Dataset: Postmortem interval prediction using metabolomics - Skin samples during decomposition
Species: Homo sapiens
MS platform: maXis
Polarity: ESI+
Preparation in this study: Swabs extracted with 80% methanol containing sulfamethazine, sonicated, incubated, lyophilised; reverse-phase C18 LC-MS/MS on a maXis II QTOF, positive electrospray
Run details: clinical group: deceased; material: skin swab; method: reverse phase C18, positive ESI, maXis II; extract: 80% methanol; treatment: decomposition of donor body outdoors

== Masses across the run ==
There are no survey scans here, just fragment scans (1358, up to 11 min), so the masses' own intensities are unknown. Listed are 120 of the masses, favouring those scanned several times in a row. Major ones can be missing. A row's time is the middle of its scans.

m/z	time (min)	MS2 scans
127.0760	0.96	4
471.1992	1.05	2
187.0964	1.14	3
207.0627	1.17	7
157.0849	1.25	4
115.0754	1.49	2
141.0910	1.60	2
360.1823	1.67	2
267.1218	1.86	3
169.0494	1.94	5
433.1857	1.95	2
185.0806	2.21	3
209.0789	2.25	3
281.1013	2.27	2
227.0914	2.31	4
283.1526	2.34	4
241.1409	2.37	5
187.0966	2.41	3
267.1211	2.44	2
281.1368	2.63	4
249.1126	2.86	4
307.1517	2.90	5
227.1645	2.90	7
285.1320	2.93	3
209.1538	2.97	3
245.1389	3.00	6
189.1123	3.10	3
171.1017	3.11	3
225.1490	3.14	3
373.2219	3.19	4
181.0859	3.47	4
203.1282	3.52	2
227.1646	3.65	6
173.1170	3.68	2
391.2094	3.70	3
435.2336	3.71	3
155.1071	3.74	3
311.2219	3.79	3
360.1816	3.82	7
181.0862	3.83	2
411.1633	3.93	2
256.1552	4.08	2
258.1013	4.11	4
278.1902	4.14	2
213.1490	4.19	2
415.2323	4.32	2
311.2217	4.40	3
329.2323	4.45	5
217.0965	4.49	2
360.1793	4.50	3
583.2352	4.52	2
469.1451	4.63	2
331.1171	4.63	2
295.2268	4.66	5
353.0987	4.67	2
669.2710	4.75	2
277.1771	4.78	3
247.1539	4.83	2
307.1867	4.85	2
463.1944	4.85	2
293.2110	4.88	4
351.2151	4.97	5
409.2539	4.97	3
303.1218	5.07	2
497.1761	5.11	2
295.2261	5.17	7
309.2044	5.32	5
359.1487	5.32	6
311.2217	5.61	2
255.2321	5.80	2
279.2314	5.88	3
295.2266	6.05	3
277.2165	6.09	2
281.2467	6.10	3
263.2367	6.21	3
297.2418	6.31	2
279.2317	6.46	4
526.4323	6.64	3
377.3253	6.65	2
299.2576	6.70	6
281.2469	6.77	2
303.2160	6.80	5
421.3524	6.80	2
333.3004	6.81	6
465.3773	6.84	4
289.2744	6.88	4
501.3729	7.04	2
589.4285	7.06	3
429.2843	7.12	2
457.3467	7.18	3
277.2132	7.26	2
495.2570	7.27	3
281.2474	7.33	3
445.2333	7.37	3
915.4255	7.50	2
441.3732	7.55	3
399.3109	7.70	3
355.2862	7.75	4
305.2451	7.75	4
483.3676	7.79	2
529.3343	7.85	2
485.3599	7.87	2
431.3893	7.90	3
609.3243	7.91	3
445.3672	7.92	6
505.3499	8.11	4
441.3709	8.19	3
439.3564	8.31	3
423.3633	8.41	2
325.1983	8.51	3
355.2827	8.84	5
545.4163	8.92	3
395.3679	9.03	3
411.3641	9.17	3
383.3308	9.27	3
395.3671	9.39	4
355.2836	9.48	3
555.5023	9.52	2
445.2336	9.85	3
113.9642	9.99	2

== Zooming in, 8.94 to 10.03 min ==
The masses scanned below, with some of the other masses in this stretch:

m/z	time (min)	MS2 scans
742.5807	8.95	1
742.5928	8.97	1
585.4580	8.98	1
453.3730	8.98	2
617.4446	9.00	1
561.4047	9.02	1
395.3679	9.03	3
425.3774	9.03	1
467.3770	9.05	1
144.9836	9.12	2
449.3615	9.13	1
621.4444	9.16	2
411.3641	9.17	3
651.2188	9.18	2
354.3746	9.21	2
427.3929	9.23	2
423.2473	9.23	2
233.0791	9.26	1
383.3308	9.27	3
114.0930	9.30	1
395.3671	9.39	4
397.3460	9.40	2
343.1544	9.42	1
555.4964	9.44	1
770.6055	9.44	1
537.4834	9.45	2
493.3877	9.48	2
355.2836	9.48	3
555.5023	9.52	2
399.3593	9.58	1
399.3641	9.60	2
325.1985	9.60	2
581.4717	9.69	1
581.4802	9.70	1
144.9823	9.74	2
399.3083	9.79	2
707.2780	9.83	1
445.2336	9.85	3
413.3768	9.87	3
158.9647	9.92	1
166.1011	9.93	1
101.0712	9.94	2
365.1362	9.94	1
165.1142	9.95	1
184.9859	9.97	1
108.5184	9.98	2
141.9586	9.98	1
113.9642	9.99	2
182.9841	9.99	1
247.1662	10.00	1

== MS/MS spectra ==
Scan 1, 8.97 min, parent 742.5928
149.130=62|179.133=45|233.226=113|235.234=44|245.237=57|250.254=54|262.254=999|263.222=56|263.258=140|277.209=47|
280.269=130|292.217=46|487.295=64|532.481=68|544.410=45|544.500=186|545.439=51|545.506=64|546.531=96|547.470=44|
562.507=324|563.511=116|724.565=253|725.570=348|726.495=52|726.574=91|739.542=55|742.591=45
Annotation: Mass differences fit NH3 to 725.570. Ranked ion formulas (unconfirmed): C46H80NO6+ 0.30. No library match.

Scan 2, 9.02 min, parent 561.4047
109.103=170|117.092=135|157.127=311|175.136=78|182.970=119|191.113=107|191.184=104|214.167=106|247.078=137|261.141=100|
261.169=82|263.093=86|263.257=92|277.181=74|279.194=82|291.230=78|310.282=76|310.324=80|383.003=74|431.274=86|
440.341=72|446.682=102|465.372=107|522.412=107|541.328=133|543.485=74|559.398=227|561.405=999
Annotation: Low-mass fragments fit 109.103 C8H13+. Formula: undetermined. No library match.

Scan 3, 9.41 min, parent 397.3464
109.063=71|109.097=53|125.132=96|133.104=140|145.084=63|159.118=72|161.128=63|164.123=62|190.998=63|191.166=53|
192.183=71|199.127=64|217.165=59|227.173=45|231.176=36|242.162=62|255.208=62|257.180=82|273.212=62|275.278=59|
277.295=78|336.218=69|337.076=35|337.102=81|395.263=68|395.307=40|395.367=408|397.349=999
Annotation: Best ion formula, uncertain: C28H45O+. A better scan would help confirm this.

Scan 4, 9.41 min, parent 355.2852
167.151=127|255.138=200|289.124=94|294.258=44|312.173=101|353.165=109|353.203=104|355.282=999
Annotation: Best ion formula, uncertain: C21H39O4+. A better scan would help confirm this.

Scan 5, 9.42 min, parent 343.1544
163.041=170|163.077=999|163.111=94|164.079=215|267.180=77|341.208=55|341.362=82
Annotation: [M+H]+ of C20H22O5; best candidate, uncertain: Di(propylene glycol) dibenzoate, CC(COCC(C)OC(=O)c1ccccc1)OC(=O)c1ccccc1. A better scan would help confirm this.
Structure candidates for C20H22O5 [M+H]+, most likely first:
  0.66 Di(propylene glycol) dibenzoate, CC(COCC(C)OC(=O)c1ccccc1)OC(=O)c1ccccc1
  0.08 3-(3-benzoyloxypropoxy)propyl benzoate, O=C(OCCCOCCCOC(=O)c1ccccc1)c1ccccc1
  0.07 2-(2-benzoyloxypropoxy)propyl benzoate, CC(COC(=O)c1ccccc1)OCC(C)OC(=O)c1ccccc1
  0.19 not listed

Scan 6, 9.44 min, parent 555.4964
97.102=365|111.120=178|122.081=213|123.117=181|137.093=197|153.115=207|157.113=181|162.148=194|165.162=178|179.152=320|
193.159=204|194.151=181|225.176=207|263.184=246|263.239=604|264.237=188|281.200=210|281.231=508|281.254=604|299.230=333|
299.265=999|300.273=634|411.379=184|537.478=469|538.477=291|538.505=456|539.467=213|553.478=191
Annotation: Best ion formula, uncertain: C34H67O5+. A better scan would help confirm this. Much of the strong signal is not assigned to this ion.

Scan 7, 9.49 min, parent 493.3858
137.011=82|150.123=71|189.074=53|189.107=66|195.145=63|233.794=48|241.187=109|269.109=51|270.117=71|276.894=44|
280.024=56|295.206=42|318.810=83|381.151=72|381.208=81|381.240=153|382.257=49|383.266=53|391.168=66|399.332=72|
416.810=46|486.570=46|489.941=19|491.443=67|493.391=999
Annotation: Best ion formula, uncertain: C28H54NaO5+. A better scan would help confirm this.

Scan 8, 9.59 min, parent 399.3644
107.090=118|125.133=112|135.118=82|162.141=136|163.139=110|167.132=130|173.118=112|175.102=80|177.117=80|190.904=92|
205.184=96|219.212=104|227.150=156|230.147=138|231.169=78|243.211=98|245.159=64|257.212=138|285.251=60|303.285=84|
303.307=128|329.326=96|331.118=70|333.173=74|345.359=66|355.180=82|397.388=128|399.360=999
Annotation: Low-mass fragments fit 135.118 C10H15+, 125.133 C9H17+. Formula: undetermined. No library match.

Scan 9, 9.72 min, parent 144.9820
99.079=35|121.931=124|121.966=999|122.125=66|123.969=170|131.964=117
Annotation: The ion is C5H2N2NaS+. A better scan would help confirm this. Much of the strong signal is not assigned to this ion.

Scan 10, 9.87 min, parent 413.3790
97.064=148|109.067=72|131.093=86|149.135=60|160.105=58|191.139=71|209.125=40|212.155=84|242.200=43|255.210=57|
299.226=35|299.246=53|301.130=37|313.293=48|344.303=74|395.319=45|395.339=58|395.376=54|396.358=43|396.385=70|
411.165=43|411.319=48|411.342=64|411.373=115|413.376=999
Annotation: Best ion formula, uncertain: C29H49O+. A better scan would help confirm this.

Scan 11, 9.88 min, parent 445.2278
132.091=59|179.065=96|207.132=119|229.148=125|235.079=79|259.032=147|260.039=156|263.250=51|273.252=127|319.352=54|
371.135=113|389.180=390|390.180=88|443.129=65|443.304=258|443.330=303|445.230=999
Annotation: Best ion formula, uncertain: C20H39NaO7P+. A better scan would help confirm this.

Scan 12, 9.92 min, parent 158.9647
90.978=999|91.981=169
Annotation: Likely salt cluster ion. A better scan would help confirm this.

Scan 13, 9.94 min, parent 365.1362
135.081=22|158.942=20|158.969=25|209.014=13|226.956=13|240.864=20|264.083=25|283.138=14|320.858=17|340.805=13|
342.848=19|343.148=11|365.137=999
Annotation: Best ion formula, uncertain: C20H22NaO5+. Another ion of the same compound would help confirm this.

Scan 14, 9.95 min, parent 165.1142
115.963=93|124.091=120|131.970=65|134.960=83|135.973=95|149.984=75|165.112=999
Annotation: Best ion formula, uncertain: C8H13N4+. A better scan would help confirm this.

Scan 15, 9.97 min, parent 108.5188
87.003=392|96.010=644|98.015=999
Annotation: Likely inorganic or metal-containing ion. A better scan would help confirm this.

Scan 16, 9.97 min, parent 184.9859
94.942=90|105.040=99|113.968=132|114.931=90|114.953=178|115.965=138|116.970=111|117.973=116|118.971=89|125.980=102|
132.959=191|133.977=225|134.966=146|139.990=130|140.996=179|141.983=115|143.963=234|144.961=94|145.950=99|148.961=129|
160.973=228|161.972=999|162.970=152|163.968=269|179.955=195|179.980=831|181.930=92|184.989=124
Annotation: Likely inorganic or metal-containing ion. A better scan would help confirm this.

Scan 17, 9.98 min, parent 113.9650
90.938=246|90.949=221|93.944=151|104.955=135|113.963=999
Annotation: Likely iron adduct ion: FeC2H4NO+. A better scan would help confirm this.

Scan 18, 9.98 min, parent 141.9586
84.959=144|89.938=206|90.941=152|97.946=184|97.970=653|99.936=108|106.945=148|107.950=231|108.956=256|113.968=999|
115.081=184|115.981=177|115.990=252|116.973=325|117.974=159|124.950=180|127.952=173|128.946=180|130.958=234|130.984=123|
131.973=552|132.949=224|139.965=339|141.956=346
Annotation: Likely inorganic or metal-containing ion. A better scan would help confirm this.

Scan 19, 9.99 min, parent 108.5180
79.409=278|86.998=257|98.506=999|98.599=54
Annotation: Likely inorganic or metal-containing ion. A better scan would help confirm this.

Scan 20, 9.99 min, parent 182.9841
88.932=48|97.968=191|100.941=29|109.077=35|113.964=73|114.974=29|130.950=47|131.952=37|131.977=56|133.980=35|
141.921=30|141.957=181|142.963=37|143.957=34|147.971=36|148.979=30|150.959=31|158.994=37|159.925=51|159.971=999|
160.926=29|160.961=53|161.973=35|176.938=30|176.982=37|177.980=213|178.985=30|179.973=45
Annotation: Likely inorganic or metal-containing ion.

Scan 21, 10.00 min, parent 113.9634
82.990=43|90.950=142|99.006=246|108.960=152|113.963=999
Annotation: Likely inorganic or metal-containing ion. A better scan would help confirm this.

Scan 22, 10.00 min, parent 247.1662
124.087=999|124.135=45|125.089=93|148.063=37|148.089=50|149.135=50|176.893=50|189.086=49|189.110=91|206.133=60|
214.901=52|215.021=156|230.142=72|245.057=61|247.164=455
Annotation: The ion is C12H19N6+. A better scan would help confirm this.

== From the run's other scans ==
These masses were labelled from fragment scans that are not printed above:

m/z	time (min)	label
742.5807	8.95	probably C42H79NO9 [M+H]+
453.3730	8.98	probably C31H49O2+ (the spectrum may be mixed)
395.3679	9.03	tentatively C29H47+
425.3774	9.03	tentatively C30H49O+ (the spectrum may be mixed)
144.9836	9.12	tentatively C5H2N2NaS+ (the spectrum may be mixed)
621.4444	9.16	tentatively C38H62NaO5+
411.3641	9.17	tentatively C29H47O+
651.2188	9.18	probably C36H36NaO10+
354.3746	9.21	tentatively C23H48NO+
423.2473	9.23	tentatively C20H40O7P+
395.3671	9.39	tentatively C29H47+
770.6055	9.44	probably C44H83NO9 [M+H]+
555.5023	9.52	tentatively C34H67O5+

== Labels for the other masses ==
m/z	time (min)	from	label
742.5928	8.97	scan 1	not assigned
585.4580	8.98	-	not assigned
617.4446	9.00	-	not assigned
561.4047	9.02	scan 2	not assigned
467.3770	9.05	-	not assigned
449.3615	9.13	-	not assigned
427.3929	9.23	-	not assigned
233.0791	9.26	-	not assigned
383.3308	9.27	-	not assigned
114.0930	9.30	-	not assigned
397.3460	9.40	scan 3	tentatively C28H45O+
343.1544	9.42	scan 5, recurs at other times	tentatively Di(propylene glycol) dibenzoate, C20H22O5 [M+H]+, usually a lab contaminant (perhaps background, or a peak's tail)
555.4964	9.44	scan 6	tentatively C34H67O5+ (the spectrum may be mixed)
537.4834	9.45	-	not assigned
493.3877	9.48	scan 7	tentatively C28H54NaO5+
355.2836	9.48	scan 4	tentatively C21H39O4+
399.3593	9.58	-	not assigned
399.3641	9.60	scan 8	not assigned
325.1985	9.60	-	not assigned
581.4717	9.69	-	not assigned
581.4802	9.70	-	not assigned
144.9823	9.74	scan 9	probably C5H2N2NaS+ (the spectrum may be mixed)
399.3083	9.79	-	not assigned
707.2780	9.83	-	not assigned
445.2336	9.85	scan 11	tentatively C20H39NaO7P+
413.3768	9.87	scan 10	tentatively C29H49O+
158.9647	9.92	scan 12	probably a salt cluster ion
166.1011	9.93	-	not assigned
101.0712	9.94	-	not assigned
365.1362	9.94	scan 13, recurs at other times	tentatively C20H22NaO5+ (perhaps background, or a peak's tail)
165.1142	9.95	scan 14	tentatively C8H13N4+
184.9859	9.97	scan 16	probably an inorganic or metal-containing ion
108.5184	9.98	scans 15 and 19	probably an inorganic or metal-containing ion
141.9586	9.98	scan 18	probably an inorganic or metal-containing ion
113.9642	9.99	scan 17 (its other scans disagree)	probably an iron adduct ion
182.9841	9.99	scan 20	probably an inorganic or metal-containing ion
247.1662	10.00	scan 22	probably C12H19N6+